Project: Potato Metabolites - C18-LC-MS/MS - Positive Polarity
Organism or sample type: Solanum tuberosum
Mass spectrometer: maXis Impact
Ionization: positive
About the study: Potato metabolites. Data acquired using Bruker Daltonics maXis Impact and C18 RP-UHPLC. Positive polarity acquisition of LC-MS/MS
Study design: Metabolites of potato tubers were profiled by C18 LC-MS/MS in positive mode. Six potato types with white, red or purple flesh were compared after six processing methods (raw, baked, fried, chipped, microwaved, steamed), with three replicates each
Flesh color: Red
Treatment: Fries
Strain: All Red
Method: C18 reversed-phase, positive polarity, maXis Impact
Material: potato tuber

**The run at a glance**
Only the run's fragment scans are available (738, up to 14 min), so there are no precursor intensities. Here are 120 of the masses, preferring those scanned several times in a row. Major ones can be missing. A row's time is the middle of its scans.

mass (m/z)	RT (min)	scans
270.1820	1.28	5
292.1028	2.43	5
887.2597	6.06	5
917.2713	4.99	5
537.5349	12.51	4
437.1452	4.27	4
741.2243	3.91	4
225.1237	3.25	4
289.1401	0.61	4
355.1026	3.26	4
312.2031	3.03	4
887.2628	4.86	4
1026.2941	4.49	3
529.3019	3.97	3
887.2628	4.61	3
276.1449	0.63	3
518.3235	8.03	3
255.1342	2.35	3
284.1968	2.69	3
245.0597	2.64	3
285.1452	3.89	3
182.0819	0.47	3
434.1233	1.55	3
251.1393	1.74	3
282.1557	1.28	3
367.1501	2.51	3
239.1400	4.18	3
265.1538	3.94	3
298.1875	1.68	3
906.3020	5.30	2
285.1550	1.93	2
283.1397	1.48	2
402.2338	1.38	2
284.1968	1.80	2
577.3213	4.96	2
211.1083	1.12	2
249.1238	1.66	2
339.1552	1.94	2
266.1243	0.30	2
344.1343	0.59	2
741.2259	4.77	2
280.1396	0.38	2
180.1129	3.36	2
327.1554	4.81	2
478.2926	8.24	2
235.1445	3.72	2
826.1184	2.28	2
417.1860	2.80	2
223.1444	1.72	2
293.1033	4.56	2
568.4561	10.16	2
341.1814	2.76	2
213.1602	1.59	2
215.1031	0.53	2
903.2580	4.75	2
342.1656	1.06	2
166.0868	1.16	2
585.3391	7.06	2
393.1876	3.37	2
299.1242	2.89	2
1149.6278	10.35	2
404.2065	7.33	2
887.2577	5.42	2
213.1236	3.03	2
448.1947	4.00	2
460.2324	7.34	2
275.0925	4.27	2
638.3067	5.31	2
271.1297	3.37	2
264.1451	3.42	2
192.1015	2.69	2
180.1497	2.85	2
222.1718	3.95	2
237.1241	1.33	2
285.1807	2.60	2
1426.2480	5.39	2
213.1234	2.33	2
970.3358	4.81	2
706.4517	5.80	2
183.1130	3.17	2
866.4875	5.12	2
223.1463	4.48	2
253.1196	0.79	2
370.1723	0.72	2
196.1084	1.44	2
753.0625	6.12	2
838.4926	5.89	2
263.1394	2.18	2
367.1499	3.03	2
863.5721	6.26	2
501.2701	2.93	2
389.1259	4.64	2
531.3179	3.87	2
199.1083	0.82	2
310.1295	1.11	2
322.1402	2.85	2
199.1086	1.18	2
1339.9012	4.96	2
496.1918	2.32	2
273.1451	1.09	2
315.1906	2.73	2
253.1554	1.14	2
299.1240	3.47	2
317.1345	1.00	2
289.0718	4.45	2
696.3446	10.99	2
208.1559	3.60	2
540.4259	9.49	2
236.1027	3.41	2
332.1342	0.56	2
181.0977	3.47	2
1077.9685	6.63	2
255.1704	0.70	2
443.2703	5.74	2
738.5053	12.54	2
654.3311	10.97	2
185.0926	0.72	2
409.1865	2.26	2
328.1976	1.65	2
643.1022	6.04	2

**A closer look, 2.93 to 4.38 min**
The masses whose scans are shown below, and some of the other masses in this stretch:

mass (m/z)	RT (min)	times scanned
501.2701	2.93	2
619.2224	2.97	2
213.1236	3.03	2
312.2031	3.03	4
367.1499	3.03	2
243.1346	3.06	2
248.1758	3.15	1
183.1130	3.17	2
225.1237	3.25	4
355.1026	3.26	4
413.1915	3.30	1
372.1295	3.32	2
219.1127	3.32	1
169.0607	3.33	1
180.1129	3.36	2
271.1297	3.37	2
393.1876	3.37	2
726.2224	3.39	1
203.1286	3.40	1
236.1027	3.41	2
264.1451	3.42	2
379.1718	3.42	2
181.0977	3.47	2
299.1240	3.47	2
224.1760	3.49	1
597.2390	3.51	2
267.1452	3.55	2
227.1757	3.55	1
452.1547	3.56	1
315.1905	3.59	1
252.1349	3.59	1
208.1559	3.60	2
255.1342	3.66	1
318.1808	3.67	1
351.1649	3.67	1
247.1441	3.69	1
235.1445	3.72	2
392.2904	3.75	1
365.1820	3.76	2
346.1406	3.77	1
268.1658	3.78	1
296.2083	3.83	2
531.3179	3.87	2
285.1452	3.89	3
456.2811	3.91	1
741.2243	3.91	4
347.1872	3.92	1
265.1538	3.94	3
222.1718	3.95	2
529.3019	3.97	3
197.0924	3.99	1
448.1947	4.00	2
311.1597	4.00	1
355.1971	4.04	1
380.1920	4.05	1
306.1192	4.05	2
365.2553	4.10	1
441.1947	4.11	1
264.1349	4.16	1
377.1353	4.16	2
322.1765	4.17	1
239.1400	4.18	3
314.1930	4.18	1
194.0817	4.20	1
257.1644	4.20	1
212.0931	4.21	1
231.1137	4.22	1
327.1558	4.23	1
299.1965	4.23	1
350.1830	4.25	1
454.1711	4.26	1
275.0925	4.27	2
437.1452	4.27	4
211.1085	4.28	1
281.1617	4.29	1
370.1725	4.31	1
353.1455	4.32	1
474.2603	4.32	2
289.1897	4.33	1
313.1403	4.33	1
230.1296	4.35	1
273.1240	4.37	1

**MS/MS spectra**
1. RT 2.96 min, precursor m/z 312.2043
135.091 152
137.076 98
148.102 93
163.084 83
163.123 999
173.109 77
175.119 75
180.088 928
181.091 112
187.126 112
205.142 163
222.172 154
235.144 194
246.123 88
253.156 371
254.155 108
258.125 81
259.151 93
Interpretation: Fragments with one fitting formula: 135.091 C8H11N2+.

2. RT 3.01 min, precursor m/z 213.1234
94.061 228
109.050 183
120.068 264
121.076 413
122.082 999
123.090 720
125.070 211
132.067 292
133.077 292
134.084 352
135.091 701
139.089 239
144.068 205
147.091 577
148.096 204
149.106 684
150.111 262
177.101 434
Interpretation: Ion C10H17N2O3+, likely [M+H]+ of C10H16N2O3; structure open. Estimated probability 0.94. Class: Diazines.
Ranked candidates for C10H16N2O3 [M+H]+:
  4-(5,6-dimethylpyrazin-2-yl)butane-1,2,3-triol, Cc1ncc(CC(O)C(O)CO)nc1C: 0.13
  Cc1cnc(C)c(CC(O)C(O)CO)n1 (in silico): 0.06
  Cc1cnc(CC(O)C(O)CO)c(C)n1 (in silico): 0.03
  other: 0.78
Annotated peaks:
  120.068 C7H8N2+•
  121.076 C7H9N2+ (C3H8O3 lost)
  125.070 C6H9N2O+ (C4H8O2 lost)
  132.067 C5H10NO3+ (C5H7N lost)
  133.077 C8H9N2+
  134.084 C8H10N2+•
  135.091 C8H11N2+ (C2H6O3 lost)
  144.068 C9H8N2+•
  147.091 C9H11N2+
  177.101 C10H13N2O+ (2 H2O lost)

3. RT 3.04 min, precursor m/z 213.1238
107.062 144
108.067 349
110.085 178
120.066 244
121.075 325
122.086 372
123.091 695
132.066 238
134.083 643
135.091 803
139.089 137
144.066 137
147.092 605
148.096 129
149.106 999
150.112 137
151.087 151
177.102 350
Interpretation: Ion C10H17N2O3+, likely [M+H]+ of C10H16N2O3; structure open. Estimated probability 0.95.
Ranked candidates for C10H16N2O3 [M+H]+:
  4-(5,6-dimethylpyrazin-2-yl)butane-1,2,3-triol, Cc1ncc(CC(O)C(O)CO)nc1C: 0.13
  Cc1cnc(C)c(CC(O)C(O)CO)n1 (in silico): 0.06
  Cc1cnc(CC(O)C(O)CO)c(C)n1 (in silico): 0.03
  other: 0.78
Annotated peaks:
  108.067 C6H8N2+•
  120.066 C4H10NO3+ (C6H7N lost)
  121.075 C7H9N2+ (C3H8O3 lost)
  123.091 C7H11N2+ (C3H6O3 lost)
  132.066 C5H10NO3+ (C5H7N lost)
  134.083 C8H10N2+•
  135.091 C8H11N2+ (C2H6O3 lost)
  144.066 C6H10NO3+ (C4H7N lost)
  147.092 C9H11N2+
  151.087 C8H11N2O+ (C2H6O2 lost)
  177.102 C10H13N2O+ (2 H2O lost)

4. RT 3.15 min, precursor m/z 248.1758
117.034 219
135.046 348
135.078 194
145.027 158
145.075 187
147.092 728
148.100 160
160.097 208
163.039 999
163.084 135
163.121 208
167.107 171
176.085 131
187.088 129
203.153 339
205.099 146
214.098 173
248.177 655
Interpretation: Neutral losses: CH3NO to 203.153.

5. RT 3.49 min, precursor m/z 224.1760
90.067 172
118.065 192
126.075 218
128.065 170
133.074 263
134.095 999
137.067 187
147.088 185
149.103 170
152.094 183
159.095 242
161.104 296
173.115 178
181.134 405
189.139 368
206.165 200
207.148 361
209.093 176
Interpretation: Best ion formula, uncertain: C12H22N3O+. Much of the strong signal is not assigned to this ion.

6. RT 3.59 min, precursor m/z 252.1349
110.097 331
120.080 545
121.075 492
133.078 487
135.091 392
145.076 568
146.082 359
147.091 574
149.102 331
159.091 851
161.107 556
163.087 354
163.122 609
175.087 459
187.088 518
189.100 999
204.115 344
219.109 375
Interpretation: Best ion formula, uncertain: C12H18N3O3+. This ion alone may not settle the call. Estimated probability 0.54.
Annotated peaks:
  110.097 C7H12N+ (C5H6N2O3 lost)
  120.080 C8H10N+ (C4H8N2O3 lost)
  121.075 C7H9N2+ (C5H9NO3 lost)
  135.091 C8H11N2+ (C4H7NO3 lost)
  145.076 C9H9N2+ (C3H9NO3 lost)
  147.091 C9H11N2+ (C3H7NO3 lost)
  159.091 C10H11N2+ (C2H7NO3 lost)
  161.107 C10H13N2+ (C2H5NO3 lost)
  163.087 C9H11N2O+ (C3H7NO2 lost)
  163.122 C10H15N2+ (C2H3NO3 lost)
  175.087 C10H11N2O+ (C2H7NO2 lost)
  187.088 C11H11N2O+

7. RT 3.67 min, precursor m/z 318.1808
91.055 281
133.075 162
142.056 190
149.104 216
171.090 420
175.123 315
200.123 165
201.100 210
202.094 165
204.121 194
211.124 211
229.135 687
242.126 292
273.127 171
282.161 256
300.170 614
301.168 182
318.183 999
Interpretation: Best ion formula, uncertain: C17H24N3O3+.

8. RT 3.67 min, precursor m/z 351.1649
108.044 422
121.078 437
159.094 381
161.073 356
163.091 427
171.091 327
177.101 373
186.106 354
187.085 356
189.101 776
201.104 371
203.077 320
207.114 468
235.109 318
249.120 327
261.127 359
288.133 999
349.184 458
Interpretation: Unassigned.

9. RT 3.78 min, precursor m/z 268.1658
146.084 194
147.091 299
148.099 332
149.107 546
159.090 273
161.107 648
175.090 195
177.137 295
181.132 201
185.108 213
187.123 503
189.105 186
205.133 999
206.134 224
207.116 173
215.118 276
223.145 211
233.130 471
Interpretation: Best ion formula, uncertain: C13H22N3O3+. Estimated probability 0.59.
Annotated peaks:
  146.084 C9H10N2+•
  147.091 C9H11N2+ (C4H11NO3 lost)
  148.099 C9H12N2+•
  149.107 C9H13N2+ (C4H9NO3 lost)
  161.107 C10H13N2+ (C3H9NO3 lost)
  181.132 C10H17N2O+ (C3H5NO2 lost)
  185.108 C12H13N2+
  187.123 C12H15N2+
  205.133 C12H17N2O+ (CH5NO2 lost)
  215.118 C13H15N2O+ (2 H2O + NH3 lost)
  223.145 C12H19N2O2+ (CH3NO lost)

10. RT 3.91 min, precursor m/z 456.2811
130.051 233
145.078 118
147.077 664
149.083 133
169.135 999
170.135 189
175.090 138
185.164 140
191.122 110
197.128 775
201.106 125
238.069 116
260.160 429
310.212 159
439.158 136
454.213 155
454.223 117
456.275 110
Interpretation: Best ion formula, uncertain: C21H38N5O6+. Estimated probability 0.82.
Annotated peaks:
  130.051 C5H8NO3+
  147.077 C5H11N2O3+
  169.135 C9H17N2O+
  197.128 C10H17N2O2+
  260.160 C11H22N3O4+ (C10H16N2O2 lost)
  310.212 C16H28N3O3+ (C5H10N2O3 lost)

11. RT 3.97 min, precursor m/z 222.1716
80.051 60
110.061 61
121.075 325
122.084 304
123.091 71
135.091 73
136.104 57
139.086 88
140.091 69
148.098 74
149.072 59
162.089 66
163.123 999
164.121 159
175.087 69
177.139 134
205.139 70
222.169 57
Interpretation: Ion C11H20N5+, likely [M+H]+ of C11H19N5; structure open. Estimated probability 0.80.
Ranked candidates for C11H19N5 [M+H]+:
  CC1=NC(C)C(C)=C2CC(NC(=N)N)CN12: 0.08
  2-[[6-(diethylamino)-3-pyridinyl]methyl]guanidine, CCN(CC)c1ccc(CN=C(N)N)cn1: 0.03
  other: 0.89
Annotated peaks:
  80.051 C5H6N+ (C6H14N4 lost)
  121.075 C7H9N2+ (C4H11N3 lost)
  122.084 C7H10N2+•
  123.091 C7H11N2+ (C4H9N3 lost)
  135.091 C8H11N2+ (C3H9N3 lost)
  163.123 C10H15N2+ (CH5N3 lost)
  222.169 C11H20N5+ precursor

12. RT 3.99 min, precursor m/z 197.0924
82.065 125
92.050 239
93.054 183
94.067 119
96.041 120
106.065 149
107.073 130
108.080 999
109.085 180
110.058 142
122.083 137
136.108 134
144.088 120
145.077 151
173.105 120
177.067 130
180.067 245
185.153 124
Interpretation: Ion C9H13N2O3+, likely [M+H]+ of C9H12N2O3; structure open. Estimated probability 0.83.
Annotated peaks:
  82.065 C5H8N+ (C4H5NO3 lost)
  92.050 C6H6N+ (C3H7NO3 lost)
  93.054 C3H9O3+ (C6H4N2 lost)
  106.065 C7H8N+ (C2H5NO3 lost)
  107.073 C7H9N+•
  108.080 C7H10N+ (C2H3NO3 lost)
  122.083 C7H10N2+•

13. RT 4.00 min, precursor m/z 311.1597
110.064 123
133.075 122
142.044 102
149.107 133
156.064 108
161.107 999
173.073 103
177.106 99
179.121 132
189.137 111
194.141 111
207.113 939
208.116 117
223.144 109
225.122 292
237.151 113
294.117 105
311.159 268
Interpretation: Candidate ion formulas, none certain: C15H23N2O5+, score 0.38. Neutral losses: C6H10O5 to 149.107. Fragments with one fitting formula: 133.075 C8H9N2+.

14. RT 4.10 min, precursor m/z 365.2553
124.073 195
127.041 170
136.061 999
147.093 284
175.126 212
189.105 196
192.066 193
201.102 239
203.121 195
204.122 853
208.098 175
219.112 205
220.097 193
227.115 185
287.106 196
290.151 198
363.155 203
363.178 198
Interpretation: The ion is C19H33N4O3+. This scan alone may not settle the call.

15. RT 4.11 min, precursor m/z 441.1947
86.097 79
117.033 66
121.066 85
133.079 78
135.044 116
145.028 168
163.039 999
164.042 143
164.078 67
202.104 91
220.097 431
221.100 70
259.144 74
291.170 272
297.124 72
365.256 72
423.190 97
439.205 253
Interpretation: Fragments with one fitting formula: 121.066 C8H9O+, 86.097 C5H12N+.

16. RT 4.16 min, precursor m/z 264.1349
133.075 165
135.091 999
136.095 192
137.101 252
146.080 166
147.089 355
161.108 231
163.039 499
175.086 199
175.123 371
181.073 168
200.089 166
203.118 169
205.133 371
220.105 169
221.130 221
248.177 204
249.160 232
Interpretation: Candidate ion formulas, none certain: C13H18N3O3+, score 0.40. Neutral losses: HNCO to 221.130, C5H7NO3 to 135.091. Fragments with one fitting formula: 146.080 C6H12NO3+.

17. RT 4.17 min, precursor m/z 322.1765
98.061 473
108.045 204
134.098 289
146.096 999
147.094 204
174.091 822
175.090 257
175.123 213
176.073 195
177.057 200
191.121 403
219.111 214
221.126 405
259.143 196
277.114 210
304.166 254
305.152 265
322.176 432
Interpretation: Ion C16H24N3O4+, likely [M+H]+ of C16H23N3O4; structure open. Estimated probability 0.72.
Annotated peaks:
  98.061 C5H8NO+
  108.045 C6H6NO+
  146.096 C10H12N+ (C6H12N2O4 lost)
  174.091 C11H12NO+ (C5H12N2O3 lost)
  175.123 C11H15N2+ (C5H9NO4 lost)
  177.057 C13H7N+•
  259.143 C15H19N2O2+ (CH5NO2 lost)
  304.166 C16H22N3O3+ (H2O lost)
  322.176 C16H24N3O4+ precursor

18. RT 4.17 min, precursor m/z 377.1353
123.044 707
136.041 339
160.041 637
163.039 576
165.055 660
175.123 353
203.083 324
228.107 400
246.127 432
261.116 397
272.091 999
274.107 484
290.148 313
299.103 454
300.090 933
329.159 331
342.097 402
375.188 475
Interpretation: Best ion formula, uncertain: C18H21N2O7+. This scan alone may not settle the call. Estimated probability 0.81.
Annotated peaks:
  123.044 C7H7O2+
  163.039 C9H7O3+
  165.055 C9H9O3+
  175.123 C11H15N2+
  272.091 C15H14NO4+ (C3H7NO3 lost)
  274.107 C15H16NO4+ (C3H5NO3 lost)
  299.103 C16H15N2O4+ (C2H6O3 lost)
  342.097 C18H16NO6+ (H2O + NH3 lost)

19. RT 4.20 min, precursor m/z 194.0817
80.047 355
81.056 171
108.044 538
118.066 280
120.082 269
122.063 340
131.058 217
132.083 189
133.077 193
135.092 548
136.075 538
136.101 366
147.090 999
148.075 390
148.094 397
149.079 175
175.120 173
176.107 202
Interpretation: Ion C10H12NO3+, likely [M+H]+ of C10H11NO3; structure open. Much of the strong signal is not assigned to this ion.

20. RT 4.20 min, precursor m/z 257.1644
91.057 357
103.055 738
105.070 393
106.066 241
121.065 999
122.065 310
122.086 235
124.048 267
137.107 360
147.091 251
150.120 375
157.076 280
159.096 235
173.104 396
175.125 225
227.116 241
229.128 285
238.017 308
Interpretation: Best ion formula, uncertain: C16H21N2O+. Much of the strong signal is not assigned to this ion.

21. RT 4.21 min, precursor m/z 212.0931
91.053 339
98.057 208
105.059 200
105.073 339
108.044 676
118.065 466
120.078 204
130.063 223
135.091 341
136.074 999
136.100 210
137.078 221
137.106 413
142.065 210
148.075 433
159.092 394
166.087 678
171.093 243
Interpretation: Best ion formula, uncertain: C10H14NO4+. This scan alone may not settle the call.

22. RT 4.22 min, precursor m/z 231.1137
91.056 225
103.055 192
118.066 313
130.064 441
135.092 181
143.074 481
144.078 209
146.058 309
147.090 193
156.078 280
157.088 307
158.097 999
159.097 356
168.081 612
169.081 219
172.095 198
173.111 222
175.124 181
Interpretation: Ion C13H15N2O2+, likely [M+H]+ of C13H14N2O2; structure open.

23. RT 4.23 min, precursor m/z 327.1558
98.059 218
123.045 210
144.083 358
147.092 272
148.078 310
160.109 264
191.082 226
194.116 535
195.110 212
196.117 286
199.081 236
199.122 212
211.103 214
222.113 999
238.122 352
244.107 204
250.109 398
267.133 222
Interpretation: Neutral losses: C6H12O6 to 147.092. Fragments with one fitting formula: 123.045 C7H7O2+.

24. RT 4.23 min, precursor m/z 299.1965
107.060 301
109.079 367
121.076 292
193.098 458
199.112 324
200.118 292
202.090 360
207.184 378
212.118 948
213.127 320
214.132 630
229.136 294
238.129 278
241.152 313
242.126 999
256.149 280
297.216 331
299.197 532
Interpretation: Fragments with one fitting formula: 121.076 C7H9N2+, 107.060 C6H7N2+.

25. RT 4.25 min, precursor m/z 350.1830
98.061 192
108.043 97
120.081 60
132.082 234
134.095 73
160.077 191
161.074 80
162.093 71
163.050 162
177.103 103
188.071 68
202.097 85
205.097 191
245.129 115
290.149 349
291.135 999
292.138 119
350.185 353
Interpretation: Ion C16H24N5O4+, likely [M+H]+ of C16H23N5O4; structure open. Estimated probability 0.79.
Annotated peaks:
  98.061 C5H8NO+
  108.043 C6H6NO+
  120.081 C8H10N+
  132.082 C9H10N+
  134.095 C9H12N+
  163.050 C8H7N2O2+ (C8H17N3O2 lost)
  177.103 C10H13N2O+ (C6H11N3O3 lost)
  188.071 C11H10NO2+ (C5H14N4O2 lost)
  202.097 C11H12N3O+ (C5H12N2O3 lost)
  205.097 C11H13N2O2+ (C5H11N3O2 lost)
  245.129 C14H17N2O2+ (C2H7N3O2 lost)
  290.149 C15H20N3O3+ (CH4N2O lost)
  291.135 C15H19N2O4+ (CH5N3 lost)
  350.185 C16H24N5O4+ precursor

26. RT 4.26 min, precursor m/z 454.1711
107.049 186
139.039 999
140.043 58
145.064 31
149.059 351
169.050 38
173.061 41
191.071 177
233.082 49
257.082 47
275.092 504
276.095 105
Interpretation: Likely OCC1OC(Oc2cc(O)c3c(c2)OC(c2ccc(O)cc2)C(O)C3)C(O)C(O)C1O or a close isomer (C21H24O10, [M+NH4]+). Estimated probability 0.88. Class: Flavonoids.
Ranked candidates for C21H24O10 [M+NH4]+:
  OCC1OC(Oc2cc(O)c3c(c2)OC(c2ccc(O)cc2)C(O)C3)C(O)C(O)C1O: 0.24
  O=C(Cc1ccc(O)cc1)Cc1c(O)cc(O)cc1OC1OC(CO)C(O)C(O)C1O: 0.04
  other: 0.72
Annotated peaks:
  107.049 C7H7O+
  139.039 C7H7O3+
  149.059 C9H9O2+
  191.071 C11H11O3+
  233.082 C13H13O4+
  257.082 C15H13O4+ (C6H15NO6 lost)
  275.092 C15H15O5+ (C6H13NO5 lost)

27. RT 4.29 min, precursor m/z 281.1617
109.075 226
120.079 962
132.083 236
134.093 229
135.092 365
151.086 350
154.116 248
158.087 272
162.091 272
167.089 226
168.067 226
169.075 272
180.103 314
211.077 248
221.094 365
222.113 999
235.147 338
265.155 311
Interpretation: No confident match or formula.

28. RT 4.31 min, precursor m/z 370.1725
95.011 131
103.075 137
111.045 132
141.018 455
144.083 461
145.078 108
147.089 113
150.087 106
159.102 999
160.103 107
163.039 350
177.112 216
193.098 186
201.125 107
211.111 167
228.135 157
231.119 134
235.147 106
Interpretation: Fragments with one fitting formula: 111.045 C6H7O2+.

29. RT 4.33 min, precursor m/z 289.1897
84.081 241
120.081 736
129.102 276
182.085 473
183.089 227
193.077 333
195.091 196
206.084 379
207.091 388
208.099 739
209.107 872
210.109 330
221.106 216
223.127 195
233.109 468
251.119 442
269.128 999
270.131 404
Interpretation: Fragments with one fitting formula: 120.081 C8H10N+, 84.081 C5H10N+. Often a marker: 120.081 (phenylalanine immonium), 84.081 (lysine or pipecolate immonium); isomers are possible.

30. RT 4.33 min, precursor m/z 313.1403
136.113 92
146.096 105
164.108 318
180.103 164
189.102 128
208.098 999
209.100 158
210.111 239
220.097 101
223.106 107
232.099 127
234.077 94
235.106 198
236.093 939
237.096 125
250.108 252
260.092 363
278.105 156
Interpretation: Ion C14H21N2O6+, likely [M+H]+ of C14H20N2O6; structure open. Estimated probability 0.74.
Annotated peaks:
  146.096 C10H12N+ (C4H9NO6 lost)
  164.108 C10H14NO+ (C4H7NO5 lost)
  189.102 C11H13N2O+ (C3H8O5 lost)
  208.098 C11H14NO3+ (C3H7NO3 lost)
  220.097 C12H14NO3+ (C2H7NO3 lost)
  223.106 C11H15N2O3+ (C3H6O3 lost)
  234.077 C12H12NO4+
  235.106 C12H15N2O3+ (C2H6O3 lost)
  236.093 C12H14NO4+ (C2H7NO2 lost)
  250.108 C13H16NO4+ (CH5NO2 lost)
  260.092 C14H14NO4+ (2 H2O + NH3 lost)

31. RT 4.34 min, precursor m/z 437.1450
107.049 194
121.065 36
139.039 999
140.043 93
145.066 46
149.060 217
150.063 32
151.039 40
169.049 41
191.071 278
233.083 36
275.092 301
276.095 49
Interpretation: Comes out with scan 26, and the two masses fit one molecule, C21H24O10, as [M+NH4]+ there and [M+H]+ here. [M+H]+ of C21H24O10; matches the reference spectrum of OCC1OC(Oc2cc(O)c3c(c2)OC(c2ccc(O)cc2)C(O)C3)C(O)C(O)C1O. A positional isomer or stereoisomer could give the same spectrum. Belongs to Flavonoids.
Annotated peaks:
  107.049 C7H7O+
  121.065 C8H9O+
  139.039 C7H7O3+
  149.060 C9H9O2+
  151.039 C8H7O3+
  169.049 C8H9O4+
  191.071 C11H11O3+
  275.092 C15H15O5+ (C6H10O5 lost)

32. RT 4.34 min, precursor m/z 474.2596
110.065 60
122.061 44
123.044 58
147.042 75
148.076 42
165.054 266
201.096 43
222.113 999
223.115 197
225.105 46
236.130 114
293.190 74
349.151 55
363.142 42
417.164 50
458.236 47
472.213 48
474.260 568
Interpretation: Tentatively Di-dihydrocaffeoyl spermidine, O=C(CCc1ccc(O)c(O)c1)NCCCCNCCCNC(=O)CCc1ccc(O)c(O)c1 or a related isomer (C25H35N3O6, [M+H]+). Estimated probability 0.58.
Ranked candidates for C25H35N3O6 [M+H]+:
  Di-dihydrocaffeoyl spermidine, O=C(CCc1ccc(O)c(O)c1)NCCCCNCCCNC(=O)CCc1ccc(O)c(O)c1: 0.38
  NCCCN(CCCCNC(=O)CCc1ccc(O)c(O)c1)C(=O)CCc1ccc(O)c(O)c1: 0.06
  NCCCCN(CCCNC(=O)CCc1ccc(O)c(O)c1)C(=O)CCc1ccc(O)c(O)c1: 0.04
  other: 0.52
Annotated peaks:
  122.061 C7H8NO+
  123.044 C7H7O2+
  148.076 C9H10NO+
  165.054 C9H9O3+
  222.113 C12H16NO3+
  236.130 C16H16N2+•
  293.190 C21H25O+ (C4H11N3O5 lost)
  474.260 C25H36N3O6+ precursor

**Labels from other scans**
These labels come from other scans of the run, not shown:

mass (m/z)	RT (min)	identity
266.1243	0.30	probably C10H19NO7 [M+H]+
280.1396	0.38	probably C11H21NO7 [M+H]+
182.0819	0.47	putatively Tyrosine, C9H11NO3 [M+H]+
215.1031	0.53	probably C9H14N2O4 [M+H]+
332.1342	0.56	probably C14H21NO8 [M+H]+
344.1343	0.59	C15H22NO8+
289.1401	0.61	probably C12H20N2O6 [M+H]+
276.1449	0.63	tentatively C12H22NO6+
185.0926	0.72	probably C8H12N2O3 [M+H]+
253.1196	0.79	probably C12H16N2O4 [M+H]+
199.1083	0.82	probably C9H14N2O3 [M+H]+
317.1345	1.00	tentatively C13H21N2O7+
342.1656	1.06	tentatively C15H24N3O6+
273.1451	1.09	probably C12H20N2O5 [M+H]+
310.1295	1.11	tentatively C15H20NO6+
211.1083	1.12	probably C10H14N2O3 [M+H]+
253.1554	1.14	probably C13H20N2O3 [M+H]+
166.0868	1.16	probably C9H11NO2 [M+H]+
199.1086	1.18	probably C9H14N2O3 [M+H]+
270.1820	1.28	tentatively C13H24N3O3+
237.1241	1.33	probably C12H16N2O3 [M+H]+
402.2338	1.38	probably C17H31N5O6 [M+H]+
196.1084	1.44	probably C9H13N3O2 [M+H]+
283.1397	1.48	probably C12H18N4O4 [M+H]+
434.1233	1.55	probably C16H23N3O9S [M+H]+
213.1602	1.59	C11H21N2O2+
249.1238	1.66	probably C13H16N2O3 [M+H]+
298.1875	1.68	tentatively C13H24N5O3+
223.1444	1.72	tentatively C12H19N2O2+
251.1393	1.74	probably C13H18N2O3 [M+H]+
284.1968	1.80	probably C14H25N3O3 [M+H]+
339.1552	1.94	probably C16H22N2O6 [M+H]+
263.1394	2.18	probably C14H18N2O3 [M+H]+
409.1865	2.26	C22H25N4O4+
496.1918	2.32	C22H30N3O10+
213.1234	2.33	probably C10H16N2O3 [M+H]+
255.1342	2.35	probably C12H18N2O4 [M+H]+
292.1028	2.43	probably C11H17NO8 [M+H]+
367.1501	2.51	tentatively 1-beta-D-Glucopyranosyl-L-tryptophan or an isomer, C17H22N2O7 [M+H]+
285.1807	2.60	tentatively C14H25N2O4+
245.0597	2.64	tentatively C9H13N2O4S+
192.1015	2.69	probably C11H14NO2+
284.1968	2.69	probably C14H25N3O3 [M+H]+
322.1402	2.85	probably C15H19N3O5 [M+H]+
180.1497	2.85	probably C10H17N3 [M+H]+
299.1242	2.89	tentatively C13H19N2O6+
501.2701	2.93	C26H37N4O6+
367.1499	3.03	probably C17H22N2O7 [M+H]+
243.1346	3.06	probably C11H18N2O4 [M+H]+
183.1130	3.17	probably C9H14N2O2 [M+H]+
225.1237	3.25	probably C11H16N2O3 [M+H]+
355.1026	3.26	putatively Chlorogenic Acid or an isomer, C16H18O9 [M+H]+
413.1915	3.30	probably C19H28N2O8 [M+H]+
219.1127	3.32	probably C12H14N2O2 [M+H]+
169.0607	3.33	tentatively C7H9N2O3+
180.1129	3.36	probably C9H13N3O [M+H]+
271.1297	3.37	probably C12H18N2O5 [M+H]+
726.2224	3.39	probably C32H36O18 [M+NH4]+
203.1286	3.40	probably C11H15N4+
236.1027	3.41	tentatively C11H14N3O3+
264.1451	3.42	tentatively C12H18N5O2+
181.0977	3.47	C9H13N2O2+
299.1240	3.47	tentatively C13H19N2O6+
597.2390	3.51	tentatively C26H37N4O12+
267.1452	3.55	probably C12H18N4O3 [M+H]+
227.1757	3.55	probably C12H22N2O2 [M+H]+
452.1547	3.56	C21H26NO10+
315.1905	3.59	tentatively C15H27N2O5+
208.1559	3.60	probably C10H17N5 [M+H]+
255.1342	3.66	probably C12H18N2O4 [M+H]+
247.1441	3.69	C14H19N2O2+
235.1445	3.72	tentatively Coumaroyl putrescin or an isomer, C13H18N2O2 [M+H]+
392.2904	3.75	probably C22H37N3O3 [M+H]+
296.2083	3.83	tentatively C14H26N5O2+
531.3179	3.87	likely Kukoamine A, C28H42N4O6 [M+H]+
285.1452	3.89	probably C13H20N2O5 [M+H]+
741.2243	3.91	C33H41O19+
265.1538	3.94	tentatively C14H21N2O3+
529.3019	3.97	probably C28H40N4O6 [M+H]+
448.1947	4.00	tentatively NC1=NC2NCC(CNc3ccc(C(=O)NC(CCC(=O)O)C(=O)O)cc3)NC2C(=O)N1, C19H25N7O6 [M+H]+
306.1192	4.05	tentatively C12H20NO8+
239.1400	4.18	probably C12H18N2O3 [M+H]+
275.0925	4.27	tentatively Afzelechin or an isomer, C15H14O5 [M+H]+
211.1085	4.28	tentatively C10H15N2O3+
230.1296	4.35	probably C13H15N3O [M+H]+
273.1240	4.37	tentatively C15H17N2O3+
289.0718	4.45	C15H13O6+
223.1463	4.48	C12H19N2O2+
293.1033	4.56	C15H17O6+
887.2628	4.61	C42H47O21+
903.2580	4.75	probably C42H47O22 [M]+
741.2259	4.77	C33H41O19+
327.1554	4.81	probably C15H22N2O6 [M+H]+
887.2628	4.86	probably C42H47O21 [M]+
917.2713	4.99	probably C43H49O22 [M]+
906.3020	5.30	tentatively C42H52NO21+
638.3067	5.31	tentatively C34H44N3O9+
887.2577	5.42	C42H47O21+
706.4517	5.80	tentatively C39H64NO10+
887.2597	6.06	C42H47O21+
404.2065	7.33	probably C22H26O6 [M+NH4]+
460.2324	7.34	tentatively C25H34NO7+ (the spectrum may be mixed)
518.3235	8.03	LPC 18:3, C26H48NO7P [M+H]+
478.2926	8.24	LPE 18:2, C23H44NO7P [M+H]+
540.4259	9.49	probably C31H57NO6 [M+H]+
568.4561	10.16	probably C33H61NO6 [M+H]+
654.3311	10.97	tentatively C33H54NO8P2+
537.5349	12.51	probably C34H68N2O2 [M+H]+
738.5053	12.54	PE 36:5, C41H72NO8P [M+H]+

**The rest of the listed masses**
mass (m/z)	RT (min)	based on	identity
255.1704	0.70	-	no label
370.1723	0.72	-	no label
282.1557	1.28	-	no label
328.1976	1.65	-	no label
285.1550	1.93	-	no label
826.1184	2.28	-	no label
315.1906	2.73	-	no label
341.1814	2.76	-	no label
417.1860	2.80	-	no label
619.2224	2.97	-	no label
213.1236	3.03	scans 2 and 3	probably C10H16N2O3 [M+H]+
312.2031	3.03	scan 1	no label
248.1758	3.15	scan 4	no label
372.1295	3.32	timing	probably [M+NH4]+ of the molecule that gives 355.1026 (putatively Chlorogenic Acid or an isomer)
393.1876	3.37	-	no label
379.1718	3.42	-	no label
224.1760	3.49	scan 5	tentatively C12H22N3O+ (the spectrum may be mixed)
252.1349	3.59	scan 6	tentatively C12H18N3O3+
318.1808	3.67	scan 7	tentatively C17H24N3O3+
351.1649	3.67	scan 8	no label
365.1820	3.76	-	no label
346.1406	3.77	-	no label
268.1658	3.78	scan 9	tentatively C13H22N3O3+
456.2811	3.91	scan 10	tentatively C21H38N5O6+
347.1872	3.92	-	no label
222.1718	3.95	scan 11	probably C11H19N5 [M+H]+
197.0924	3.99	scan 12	probably C9H12N2O3 [M+H]+
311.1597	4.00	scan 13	no label
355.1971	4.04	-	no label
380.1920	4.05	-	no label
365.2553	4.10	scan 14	probably C19H33N4O3+
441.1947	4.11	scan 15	no label
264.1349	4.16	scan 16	no label
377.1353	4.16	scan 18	tentatively C18H21N2O7+
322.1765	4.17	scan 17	probably C16H23N3O4 [M+H]+
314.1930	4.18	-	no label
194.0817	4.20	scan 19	probably C10H11NO3 [M+H]+ (the spectrum may be mixed)
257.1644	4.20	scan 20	tentatively C16H21N2O+ (the spectrum may be mixed)
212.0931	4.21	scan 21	tentatively C10H14NO4+
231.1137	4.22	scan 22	probably C13H14N2O2 [M+H]+
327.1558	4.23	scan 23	no label
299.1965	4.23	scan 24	no label
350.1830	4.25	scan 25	probably C16H23N5O4 [M+H]+
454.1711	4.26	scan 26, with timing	probably [M+NH4]+ of the molecule that gives 437.1452 (C21H24O10)
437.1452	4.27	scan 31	putatively OCC1OC(Oc2cc(O)c3c(c2)OC(c2ccc(O)cc2)C(O)C3)C(O)C(O)C1O or an isomer, C21H24O10 [M+H]+
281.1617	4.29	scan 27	no label
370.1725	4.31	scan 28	no label
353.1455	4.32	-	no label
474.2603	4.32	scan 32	tentatively Di-dihydrocaffeoyl spermidine or an isomer, C25H35N3O6 [M+H]+
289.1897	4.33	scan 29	no label
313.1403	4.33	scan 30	probably C14H20N2O6 [M+H]+
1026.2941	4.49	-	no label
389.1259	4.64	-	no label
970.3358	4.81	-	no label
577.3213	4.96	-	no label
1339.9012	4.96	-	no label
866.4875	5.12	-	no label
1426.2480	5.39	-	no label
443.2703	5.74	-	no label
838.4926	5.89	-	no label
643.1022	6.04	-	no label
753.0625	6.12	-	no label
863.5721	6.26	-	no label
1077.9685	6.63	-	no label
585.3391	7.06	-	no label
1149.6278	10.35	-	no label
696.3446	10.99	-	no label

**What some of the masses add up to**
- At 3.26 min, 2 masses probably come from one molecule, putatively Chlorogenic Acid or an isomer (C16H18O9): 355.1026 [M+H]+ and 372.1295 [M+NH4]+.
- At 4.27 min, 2 masses probably come from one molecule, putatively OCC1OC(Oc2cc(O)c3c(c2)OC(c2ccc(O)cc2)C(O)C3)C(O)C(O)C1O or an isomer (C21H24O10): 437.1452 [M+H]+ and 454.1711 [M+NH4]+.